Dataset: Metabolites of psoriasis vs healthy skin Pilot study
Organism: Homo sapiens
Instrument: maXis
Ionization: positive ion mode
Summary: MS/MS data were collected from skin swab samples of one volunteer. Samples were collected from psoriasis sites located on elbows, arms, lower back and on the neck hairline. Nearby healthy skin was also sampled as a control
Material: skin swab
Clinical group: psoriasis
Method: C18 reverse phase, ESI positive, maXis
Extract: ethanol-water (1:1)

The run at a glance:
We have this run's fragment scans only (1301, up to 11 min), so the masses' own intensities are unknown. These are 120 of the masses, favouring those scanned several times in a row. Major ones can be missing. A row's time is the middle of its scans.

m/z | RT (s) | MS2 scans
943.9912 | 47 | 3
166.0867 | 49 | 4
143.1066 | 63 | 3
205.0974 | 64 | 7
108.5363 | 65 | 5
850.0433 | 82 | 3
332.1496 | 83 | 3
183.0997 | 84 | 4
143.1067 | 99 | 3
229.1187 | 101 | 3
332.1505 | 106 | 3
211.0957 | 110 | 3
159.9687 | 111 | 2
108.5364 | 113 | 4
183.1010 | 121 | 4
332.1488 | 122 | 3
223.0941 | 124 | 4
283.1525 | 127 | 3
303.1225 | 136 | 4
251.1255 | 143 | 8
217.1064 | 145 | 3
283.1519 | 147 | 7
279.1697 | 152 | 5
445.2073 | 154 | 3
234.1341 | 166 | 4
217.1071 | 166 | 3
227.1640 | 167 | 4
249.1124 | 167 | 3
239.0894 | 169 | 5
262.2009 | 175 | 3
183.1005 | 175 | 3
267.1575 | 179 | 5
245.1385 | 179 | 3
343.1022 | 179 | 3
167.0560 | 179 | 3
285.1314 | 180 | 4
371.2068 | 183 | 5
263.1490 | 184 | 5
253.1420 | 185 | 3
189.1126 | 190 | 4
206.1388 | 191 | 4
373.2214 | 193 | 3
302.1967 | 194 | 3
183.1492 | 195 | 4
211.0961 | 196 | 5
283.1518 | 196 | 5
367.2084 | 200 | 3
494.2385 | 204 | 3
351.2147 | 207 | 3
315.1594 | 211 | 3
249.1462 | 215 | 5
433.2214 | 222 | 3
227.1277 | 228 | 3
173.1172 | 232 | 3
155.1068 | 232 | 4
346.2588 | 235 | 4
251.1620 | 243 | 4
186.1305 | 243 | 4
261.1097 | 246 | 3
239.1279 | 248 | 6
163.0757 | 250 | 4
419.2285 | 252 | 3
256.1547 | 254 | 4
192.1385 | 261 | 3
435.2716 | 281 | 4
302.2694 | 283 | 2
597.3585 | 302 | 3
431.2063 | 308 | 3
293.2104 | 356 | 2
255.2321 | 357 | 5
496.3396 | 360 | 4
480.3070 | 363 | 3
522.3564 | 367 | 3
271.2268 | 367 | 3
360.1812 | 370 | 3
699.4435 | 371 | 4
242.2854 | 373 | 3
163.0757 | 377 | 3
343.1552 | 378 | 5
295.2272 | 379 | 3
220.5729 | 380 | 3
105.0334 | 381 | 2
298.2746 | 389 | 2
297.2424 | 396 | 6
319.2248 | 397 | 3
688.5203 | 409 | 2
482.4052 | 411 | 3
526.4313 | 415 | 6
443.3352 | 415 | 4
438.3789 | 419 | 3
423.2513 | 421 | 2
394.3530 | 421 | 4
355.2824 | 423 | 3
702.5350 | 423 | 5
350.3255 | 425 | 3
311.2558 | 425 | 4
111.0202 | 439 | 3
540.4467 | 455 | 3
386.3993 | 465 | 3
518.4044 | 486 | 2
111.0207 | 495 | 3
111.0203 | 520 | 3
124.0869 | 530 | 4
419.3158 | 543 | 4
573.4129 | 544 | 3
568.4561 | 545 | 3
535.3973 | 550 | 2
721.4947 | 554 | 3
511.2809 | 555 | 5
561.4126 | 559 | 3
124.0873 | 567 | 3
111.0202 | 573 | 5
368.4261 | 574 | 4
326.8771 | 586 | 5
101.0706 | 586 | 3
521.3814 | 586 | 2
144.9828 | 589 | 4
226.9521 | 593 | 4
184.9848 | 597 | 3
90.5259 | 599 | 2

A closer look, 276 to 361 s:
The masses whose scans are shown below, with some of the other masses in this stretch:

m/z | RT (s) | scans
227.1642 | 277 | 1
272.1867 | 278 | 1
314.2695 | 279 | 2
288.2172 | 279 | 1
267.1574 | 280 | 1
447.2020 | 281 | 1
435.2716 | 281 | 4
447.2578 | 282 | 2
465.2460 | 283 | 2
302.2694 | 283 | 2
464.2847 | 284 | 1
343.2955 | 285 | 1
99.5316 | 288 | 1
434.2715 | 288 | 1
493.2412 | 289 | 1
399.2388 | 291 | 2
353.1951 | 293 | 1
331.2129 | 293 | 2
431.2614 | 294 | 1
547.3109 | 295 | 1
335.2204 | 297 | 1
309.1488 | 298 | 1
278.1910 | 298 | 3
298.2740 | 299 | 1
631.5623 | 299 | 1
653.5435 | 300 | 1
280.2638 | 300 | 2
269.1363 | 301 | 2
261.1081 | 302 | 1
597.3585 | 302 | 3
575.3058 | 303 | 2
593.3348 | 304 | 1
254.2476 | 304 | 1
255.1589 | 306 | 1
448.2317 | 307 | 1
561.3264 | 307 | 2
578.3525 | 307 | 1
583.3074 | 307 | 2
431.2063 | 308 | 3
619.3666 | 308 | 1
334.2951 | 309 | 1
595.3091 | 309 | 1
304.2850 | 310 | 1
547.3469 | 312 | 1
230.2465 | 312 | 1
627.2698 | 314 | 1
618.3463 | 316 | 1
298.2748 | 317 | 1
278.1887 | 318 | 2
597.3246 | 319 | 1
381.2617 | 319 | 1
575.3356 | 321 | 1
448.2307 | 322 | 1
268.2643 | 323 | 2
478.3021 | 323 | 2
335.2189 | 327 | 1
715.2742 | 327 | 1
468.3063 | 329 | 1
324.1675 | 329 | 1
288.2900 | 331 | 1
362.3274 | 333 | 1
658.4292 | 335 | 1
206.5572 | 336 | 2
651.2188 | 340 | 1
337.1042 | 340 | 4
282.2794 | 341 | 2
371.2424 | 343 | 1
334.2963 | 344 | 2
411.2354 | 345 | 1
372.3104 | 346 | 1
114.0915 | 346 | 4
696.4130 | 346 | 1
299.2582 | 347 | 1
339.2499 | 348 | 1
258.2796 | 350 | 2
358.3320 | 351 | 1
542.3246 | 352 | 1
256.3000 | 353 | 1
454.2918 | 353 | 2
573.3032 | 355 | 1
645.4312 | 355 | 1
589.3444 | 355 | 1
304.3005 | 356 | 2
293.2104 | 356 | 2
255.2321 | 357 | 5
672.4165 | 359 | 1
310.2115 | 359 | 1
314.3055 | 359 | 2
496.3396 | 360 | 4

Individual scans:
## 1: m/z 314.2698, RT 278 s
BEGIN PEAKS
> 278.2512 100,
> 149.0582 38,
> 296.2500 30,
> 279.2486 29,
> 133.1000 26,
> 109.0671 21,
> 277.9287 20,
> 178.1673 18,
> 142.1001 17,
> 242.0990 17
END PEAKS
Tentative composition C18H36NO3+. Some main peaks are unassigned, so the spectrum may be mixed.

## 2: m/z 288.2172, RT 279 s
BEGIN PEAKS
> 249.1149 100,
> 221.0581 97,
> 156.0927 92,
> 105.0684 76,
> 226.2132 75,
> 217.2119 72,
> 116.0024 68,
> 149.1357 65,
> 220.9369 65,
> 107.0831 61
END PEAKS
Tentative composition C15H30NO4+. Some main peaks are unassigned, so the spectrum may be mixed.

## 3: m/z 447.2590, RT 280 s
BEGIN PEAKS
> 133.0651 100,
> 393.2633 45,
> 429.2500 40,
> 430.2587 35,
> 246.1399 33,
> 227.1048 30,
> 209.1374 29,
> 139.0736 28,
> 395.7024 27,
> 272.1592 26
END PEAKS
No confident match or formula.

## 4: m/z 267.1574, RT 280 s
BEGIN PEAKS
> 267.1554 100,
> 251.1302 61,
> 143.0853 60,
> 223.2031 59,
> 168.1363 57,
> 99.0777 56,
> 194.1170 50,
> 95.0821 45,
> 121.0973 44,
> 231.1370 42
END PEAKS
Neutral losses: 2 H2O to 231.1370. Low-mass fragments fit 121.0973 C4H13N2O2+.

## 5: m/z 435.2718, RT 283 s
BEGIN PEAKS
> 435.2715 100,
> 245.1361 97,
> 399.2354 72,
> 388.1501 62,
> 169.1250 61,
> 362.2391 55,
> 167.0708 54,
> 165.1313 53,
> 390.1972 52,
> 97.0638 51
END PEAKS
Low-mass fragments fit 167.0708 C9H11O3+.

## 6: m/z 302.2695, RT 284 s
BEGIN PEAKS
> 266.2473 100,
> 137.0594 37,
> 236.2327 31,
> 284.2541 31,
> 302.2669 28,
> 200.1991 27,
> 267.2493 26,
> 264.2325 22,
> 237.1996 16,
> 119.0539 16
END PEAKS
Ion formula C17H36NO3+; adduct and structure open.

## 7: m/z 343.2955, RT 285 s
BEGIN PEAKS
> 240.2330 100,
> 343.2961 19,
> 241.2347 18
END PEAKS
Ion formula C19H39N2O3+; adduct and structure open.
Assigned peaks: m/z 343.2961 C19H39N2O3+ (precursor); m/z 240.2330 C15H30NO+ loss of C4H9NO2

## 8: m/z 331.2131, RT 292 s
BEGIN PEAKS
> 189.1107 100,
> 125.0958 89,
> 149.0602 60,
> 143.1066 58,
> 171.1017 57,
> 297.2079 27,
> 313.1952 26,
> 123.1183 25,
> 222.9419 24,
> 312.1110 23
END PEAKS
Ion formula C17H31O6+; adduct and structure open. A better scan would help confirm this.

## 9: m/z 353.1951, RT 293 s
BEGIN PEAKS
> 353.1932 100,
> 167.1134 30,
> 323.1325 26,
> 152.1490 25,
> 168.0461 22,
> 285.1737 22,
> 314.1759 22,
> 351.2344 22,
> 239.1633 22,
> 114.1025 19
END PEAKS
Tentative composition C17H30NaO6+. This ion alone may not settle the call. Some main peaks are unassigned, so the spectrum may be mixed.

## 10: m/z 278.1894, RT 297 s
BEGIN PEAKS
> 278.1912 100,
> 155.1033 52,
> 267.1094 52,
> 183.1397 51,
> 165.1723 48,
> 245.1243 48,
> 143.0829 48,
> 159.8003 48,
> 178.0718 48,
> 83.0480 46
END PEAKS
Tentative composition C20H24N+. A better scan would help confirm this. Some main peaks are unassigned, so the spectrum may be mixed.

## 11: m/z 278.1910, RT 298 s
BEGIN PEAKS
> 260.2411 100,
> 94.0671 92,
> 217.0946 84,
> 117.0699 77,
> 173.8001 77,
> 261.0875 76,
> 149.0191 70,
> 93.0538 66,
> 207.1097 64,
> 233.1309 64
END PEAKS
Low-mass fragments fit 117.0699 C9H9+.

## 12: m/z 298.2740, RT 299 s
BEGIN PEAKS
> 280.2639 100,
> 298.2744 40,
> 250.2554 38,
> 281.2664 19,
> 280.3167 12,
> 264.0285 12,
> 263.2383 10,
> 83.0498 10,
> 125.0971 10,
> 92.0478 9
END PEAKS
Ion formula C18H36NO2+; adduct and structure open.
Assigned peaks: m/z 298.2744 C18H36NO2+ (precursor); m/z 280.2639 C18H34NO+ loss of H2O; m/z 83.0498 C5H7O+

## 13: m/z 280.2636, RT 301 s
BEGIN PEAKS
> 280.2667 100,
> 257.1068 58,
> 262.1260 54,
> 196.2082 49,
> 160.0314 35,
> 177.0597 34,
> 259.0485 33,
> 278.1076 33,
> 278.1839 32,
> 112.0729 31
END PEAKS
No annotation.

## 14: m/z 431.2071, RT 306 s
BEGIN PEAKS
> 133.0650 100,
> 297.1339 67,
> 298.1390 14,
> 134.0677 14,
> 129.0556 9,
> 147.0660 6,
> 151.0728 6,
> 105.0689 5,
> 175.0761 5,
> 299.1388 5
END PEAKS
Tentative composition C24H31O7+.
Assigned peaks: m/z 297.1339 C15H21O6+ loss of C9H10O; m/z 175.0761 C11H11O2+; m/z 147.0660 C6H11O4+; m/z 133.0650 C9H9O+; m/z 105.0689 C8H9+

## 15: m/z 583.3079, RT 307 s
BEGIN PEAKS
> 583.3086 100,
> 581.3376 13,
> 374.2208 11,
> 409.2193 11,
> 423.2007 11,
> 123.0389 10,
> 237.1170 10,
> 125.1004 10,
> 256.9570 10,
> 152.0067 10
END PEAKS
Tentative composition C28H48NaO11+. This ion alone may not settle the call.

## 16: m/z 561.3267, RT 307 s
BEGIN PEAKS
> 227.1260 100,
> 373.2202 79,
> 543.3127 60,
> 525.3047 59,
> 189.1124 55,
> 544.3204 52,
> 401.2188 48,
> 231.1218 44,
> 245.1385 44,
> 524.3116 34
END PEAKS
Ion formula C28H49O11+; adduct and structure open. A better scan would help confirm this.

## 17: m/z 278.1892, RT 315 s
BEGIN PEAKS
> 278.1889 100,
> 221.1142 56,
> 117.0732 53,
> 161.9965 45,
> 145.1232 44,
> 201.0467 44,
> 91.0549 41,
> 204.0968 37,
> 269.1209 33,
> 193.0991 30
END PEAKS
Tentative composition C20H24N+. A better scan would help confirm this. Some main peaks are unassigned, so the spectrum may be mixed.

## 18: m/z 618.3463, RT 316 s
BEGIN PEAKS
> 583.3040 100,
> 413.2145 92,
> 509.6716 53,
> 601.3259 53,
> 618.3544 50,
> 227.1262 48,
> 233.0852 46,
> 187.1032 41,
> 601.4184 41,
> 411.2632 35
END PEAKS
No annotation.

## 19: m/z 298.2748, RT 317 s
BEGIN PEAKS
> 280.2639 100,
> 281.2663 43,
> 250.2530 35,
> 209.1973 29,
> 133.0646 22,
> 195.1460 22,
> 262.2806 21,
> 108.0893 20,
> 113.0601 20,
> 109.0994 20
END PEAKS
Ion formula C18H36NO2+; adduct and structure open. Some main peaks are unassigned, so the spectrum may be mixed.

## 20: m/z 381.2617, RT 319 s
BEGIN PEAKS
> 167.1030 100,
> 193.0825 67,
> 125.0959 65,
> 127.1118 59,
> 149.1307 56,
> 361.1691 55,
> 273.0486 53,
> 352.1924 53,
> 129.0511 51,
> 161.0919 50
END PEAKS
Low-mass fragments fit 161.0919 C6H13N2O3+, 127.1118 C8H15O+, 125.0959 C8H13O+.

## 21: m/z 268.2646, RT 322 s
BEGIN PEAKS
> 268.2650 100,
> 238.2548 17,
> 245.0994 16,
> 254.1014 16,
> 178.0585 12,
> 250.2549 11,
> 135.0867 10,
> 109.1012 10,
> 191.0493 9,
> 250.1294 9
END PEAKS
Neutral losses: H2O to 250.2549, CH2O to 238.2548. Low-mass fragments fit 109.1012 C8H13+.

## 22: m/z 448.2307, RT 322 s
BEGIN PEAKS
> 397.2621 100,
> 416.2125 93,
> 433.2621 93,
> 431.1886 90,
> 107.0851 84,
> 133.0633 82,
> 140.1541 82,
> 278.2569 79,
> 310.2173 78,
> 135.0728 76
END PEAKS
Low-mass fragments fit 107.0851 C8H11+.

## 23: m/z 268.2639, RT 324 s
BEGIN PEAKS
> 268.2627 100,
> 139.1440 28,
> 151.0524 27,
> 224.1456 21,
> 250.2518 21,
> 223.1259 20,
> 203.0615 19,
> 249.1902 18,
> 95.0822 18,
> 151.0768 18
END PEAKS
Tentative composition C17H34NO+. This ion alone may not settle the call. Some main peaks are unassigned, so the spectrum may be mixed.

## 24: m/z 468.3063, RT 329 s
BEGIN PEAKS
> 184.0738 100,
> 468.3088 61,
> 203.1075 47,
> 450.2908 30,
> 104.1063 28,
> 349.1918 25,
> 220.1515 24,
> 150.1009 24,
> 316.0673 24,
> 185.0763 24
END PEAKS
Low-mass fragments fit 104.1063 C5H14NO+. Commonly read as 104.1063 (choline), though other structures fit.

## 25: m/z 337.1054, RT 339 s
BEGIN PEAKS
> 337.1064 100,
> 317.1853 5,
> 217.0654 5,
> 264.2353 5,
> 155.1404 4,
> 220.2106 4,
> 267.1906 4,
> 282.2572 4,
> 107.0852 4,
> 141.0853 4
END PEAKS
Ion formula C18H18NaO5+; adduct and structure open. This ion alone may not settle the call.

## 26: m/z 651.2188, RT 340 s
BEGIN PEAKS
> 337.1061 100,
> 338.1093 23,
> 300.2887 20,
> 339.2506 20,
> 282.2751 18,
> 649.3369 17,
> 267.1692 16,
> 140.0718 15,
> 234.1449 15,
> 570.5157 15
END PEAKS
Unassigned.

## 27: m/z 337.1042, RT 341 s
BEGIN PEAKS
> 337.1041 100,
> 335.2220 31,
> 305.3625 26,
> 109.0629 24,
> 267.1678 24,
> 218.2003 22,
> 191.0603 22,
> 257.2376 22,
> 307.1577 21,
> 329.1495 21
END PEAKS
Tentative composition C18H18NaO5+. This ion alone may not settle the call. Some main peaks are unassigned, so the spectrum may be mixed.

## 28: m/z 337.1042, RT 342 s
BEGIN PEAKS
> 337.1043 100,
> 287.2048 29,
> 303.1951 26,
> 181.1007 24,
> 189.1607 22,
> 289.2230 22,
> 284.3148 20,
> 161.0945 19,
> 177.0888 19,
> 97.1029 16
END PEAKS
Tentative composition C18H18NaO5+. This ion alone may not settle the call.

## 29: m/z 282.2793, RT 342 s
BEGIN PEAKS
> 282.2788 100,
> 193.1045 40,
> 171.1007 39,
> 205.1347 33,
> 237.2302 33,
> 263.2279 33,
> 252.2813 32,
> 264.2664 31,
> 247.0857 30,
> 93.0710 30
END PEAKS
Tentative composition C18H36NO+. Some main peaks are unassigned, so the spectrum may be mixed.

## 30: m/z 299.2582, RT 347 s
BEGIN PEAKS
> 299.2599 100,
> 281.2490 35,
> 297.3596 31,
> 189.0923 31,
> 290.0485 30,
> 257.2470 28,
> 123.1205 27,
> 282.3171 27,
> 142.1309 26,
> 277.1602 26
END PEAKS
Neutral losses: C2H2O to 257.2470.

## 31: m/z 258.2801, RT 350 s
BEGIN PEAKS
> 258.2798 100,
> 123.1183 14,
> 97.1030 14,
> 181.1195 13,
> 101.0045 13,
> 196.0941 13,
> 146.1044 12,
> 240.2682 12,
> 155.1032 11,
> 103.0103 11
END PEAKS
Neutral losses: H2O to 240.2682.

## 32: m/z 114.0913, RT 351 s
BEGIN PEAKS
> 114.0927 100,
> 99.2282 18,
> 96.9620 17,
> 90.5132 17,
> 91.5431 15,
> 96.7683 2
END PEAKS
Ion formula C6H12NO+; adduct and structure open. A better scan would help confirm this.

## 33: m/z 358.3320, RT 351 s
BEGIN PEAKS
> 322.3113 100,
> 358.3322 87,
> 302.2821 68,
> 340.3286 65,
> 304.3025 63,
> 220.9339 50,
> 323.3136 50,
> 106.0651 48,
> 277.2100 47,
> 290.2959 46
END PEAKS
Ion formula C21H44NO3+; adduct and structure open. Some main peaks are unassigned, so the spectrum may be mixed.

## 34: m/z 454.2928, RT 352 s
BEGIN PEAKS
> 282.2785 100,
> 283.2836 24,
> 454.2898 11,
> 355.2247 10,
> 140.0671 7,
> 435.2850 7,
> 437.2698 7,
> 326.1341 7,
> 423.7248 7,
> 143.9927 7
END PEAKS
[M+H]+ of C21H44NO7P; probably GPNAE 16:0, CCCCCCCCCCCCCCCC(=O)NCCOP(=O)(O)OCC(O)CO or a near isomer. Class: Glycerophospholipids.
Assigned peaks: m/z 454.2898 C21H45NO7P+ (precursor); m/z 355.2247 C16H36O6P+ loss of C5H9NO; m/z 282.2785 C18H36NO+ loss of C3H9O6P

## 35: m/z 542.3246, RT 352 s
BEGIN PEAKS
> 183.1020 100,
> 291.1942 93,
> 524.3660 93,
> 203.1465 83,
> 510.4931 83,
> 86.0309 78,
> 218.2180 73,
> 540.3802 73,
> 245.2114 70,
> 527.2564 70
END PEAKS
Tentative composition C26H50NNaO7P+. This ion alone may not settle the call. Some main peaks are unassigned, so the spectrum may be mixed.

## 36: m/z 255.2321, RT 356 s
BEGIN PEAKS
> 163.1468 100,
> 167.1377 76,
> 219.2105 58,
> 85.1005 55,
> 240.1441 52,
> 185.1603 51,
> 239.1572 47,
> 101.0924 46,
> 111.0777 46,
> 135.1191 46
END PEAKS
Ion formula C16H31O2+; adduct and structure open. Some main peaks are unassigned, so the spectrum may be mixed.

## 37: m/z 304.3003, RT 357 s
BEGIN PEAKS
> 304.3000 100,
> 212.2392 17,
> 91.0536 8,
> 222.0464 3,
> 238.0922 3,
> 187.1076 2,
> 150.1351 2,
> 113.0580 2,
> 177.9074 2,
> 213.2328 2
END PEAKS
Tentative composition C21H38N+.

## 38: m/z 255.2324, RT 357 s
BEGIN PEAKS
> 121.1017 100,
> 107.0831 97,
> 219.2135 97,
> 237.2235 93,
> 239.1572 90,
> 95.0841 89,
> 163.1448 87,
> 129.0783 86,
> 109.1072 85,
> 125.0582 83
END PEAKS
Ion C16H31O2+, likely [M+H]+ of C16H30O2; structure open. Some main peaks are unassigned, so the spectrum may be mixed.

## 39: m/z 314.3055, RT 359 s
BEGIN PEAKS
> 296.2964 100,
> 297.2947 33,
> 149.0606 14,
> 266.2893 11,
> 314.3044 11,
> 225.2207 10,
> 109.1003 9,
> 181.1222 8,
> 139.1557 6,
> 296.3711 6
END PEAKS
Ion formula C19H40NO2+; adduct and structure open.

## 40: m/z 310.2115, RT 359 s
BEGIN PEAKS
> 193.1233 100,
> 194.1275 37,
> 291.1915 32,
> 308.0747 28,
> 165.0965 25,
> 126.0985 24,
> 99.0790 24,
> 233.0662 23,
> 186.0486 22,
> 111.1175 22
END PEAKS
Low-mass fragments fit 111.1175 C8H15+.

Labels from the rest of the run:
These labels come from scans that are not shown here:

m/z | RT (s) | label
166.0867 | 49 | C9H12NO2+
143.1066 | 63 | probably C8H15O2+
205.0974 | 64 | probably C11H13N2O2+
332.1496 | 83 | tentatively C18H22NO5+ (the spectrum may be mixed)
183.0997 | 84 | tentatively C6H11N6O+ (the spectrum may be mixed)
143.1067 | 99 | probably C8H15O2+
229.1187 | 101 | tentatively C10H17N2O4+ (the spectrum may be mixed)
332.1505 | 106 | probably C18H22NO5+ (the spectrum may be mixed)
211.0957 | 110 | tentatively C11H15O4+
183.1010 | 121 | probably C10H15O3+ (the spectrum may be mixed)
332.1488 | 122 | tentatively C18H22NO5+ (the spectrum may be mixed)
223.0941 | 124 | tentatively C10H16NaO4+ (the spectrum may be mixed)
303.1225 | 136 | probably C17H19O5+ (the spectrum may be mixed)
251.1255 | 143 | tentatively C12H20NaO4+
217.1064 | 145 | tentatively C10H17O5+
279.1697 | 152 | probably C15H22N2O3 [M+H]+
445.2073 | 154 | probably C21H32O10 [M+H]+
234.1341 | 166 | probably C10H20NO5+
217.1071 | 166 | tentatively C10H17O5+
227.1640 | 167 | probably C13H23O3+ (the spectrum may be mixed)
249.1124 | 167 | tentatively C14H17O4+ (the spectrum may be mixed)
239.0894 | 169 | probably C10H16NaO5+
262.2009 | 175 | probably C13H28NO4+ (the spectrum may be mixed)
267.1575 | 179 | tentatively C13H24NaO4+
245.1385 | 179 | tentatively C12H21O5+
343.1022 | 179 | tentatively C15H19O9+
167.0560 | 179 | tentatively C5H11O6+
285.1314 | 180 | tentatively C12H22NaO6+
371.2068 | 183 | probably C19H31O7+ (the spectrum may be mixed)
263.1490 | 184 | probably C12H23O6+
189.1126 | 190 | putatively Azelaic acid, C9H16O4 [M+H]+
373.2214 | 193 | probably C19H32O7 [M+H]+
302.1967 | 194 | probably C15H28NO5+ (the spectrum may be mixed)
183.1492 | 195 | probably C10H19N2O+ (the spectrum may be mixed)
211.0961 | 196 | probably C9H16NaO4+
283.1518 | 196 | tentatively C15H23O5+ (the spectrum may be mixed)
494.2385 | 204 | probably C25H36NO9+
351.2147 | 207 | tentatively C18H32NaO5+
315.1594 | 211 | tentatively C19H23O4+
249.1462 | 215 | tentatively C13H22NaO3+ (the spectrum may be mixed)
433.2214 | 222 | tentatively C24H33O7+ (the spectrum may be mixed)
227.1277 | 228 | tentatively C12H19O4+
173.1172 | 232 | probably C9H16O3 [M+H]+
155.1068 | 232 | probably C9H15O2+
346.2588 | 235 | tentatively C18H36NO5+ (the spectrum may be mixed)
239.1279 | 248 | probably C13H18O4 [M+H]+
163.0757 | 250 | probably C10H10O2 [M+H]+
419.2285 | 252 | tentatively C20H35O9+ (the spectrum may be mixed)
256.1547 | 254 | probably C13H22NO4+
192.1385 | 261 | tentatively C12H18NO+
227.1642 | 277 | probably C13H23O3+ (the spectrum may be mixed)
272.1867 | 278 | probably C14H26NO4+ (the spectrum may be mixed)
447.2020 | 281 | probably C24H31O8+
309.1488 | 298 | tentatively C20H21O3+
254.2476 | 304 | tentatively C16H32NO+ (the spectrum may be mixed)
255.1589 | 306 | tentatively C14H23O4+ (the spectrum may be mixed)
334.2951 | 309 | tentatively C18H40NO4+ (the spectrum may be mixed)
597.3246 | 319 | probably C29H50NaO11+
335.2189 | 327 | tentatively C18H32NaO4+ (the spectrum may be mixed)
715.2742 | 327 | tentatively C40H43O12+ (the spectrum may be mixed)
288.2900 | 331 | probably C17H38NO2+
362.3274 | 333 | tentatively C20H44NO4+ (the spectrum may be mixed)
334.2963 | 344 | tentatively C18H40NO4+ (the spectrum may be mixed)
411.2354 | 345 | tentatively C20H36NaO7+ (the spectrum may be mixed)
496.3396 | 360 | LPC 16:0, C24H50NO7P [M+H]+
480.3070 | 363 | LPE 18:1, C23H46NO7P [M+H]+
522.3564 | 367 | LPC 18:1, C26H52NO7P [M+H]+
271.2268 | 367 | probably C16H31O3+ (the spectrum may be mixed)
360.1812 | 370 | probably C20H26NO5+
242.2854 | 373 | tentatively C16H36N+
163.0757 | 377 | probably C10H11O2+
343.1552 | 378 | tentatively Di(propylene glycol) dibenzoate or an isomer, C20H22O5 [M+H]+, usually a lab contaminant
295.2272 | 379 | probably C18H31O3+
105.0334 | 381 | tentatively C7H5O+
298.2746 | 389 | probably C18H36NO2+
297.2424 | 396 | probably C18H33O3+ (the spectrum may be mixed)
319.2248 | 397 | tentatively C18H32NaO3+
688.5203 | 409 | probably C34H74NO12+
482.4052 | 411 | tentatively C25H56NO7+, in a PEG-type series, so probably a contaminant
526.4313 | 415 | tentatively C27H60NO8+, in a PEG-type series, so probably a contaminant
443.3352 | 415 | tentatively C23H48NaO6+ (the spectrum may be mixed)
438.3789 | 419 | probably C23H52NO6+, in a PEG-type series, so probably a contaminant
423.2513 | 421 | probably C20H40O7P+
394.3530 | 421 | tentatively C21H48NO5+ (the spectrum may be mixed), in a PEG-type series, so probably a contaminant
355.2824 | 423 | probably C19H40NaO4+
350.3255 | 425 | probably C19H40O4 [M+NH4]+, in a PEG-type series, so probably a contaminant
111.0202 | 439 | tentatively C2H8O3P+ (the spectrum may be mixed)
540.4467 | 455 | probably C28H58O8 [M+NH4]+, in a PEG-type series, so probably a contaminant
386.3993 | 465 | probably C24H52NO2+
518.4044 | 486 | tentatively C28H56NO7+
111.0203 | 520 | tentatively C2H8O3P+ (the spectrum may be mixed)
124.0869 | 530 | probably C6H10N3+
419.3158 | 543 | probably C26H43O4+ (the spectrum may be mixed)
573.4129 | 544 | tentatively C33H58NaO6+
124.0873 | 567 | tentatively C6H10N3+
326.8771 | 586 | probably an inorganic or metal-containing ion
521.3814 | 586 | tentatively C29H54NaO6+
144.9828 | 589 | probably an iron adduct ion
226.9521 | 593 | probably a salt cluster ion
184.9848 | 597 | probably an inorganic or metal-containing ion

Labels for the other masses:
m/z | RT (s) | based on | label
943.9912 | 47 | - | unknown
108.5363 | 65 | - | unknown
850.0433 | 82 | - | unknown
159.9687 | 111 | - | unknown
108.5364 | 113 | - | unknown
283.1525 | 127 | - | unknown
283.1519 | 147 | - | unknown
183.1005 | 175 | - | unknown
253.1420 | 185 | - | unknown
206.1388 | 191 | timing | probably [M+NH4]+ of the molecule that gives 189.1126 (putatively Azelaic acid)
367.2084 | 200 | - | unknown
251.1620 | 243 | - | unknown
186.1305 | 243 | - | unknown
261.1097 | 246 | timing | probably [M+Na]+ of the molecule that gives 239.1279 (C13H18O4)
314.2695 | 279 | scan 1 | tentatively C18H36NO3+ (the spectrum may be mixed)
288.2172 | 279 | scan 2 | tentatively C15H30NO4+ (the spectrum may be mixed)
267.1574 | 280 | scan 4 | unknown
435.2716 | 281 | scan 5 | unknown
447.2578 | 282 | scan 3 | unknown
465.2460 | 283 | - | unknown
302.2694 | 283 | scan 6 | probably C17H36NO3+
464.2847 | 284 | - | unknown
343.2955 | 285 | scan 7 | C19H39N2O3+
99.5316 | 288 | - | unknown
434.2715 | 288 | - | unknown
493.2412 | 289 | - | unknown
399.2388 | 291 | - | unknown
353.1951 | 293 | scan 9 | tentatively C17H30NaO6+ (the spectrum may be mixed)
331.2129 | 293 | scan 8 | probably C17H31O6+
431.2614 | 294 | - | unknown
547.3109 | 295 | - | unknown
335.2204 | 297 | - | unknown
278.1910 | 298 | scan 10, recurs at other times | tentatively C20H24N+ (the spectrum may be mixed) (perhaps background, or a peak's tail)
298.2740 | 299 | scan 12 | C18H36NO2+
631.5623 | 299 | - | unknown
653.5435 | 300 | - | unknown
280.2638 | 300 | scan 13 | unknown
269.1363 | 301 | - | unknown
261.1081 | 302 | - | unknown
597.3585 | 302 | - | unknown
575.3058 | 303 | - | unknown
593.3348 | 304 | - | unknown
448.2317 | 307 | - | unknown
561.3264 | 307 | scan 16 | probably C28H49O11+
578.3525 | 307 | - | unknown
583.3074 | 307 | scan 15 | tentatively C28H48NaO11+
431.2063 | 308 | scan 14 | tentatively C24H31O7+
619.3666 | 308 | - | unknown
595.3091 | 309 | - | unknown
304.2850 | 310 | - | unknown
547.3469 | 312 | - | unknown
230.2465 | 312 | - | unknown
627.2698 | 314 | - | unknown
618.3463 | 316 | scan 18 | unknown
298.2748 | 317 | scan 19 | probably C18H36NO2+ (the spectrum may be mixed)
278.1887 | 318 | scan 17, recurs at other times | tentatively C20H24N+ (the spectrum may be mixed) (perhaps background, or a peak's tail)
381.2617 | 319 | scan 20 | unknown
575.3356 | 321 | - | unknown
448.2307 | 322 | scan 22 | unknown
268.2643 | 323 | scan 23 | tentatively C17H34NO+ (the spectrum may be mixed)
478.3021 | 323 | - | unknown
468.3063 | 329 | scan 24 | unknown
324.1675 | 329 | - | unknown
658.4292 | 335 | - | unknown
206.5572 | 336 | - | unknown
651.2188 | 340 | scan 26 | unknown
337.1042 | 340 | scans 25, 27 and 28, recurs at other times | probably C18H18NaO5+ (perhaps background, or a peak's tail)
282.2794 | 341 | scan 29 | tentatively C18H36NO+ (the spectrum may be mixed)
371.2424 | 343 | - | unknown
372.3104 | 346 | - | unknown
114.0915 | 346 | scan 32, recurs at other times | probably C6H12NO+ (perhaps background, or a peak's tail)
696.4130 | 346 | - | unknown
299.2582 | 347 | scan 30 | unknown
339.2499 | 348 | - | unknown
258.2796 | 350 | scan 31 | unknown
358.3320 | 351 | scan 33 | probably C21H44NO3+ (the spectrum may be mixed)
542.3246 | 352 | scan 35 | tentatively C26H50NNaO7P+ (the spectrum may be mixed)
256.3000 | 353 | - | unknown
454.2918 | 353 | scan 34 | likely GPNAE 16:0 or an isomer, C21H44NO7P [M+H]+
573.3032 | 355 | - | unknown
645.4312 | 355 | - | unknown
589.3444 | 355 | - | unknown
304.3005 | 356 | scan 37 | tentatively C21H38N+
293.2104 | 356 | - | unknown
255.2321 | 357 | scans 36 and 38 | probably C16H30O2 [M+H]+ (the spectrum may be mixed)
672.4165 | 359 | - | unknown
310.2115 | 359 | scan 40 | unknown
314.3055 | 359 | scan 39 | probably C19H40NO2+
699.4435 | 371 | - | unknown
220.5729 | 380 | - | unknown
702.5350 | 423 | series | probably a PEG-type polymer or detergent, in a series with steps of C2H4O
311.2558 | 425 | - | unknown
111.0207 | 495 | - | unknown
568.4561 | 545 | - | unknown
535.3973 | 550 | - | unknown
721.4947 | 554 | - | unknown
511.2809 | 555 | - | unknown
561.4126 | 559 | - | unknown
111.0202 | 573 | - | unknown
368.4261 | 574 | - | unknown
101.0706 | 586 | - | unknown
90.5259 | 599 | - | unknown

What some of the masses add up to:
- At 190 s, 2 masses probably come from one molecule, putatively Azelaic acid (C9H16O4): 189.1126 [M+H]+ and 206.1388 [M+NH4]+.
- At 248 s, 2 masses probably come from one molecule, C13H18O4: 239.1279 [M+H]+ and 261.1097 [M+Na]+.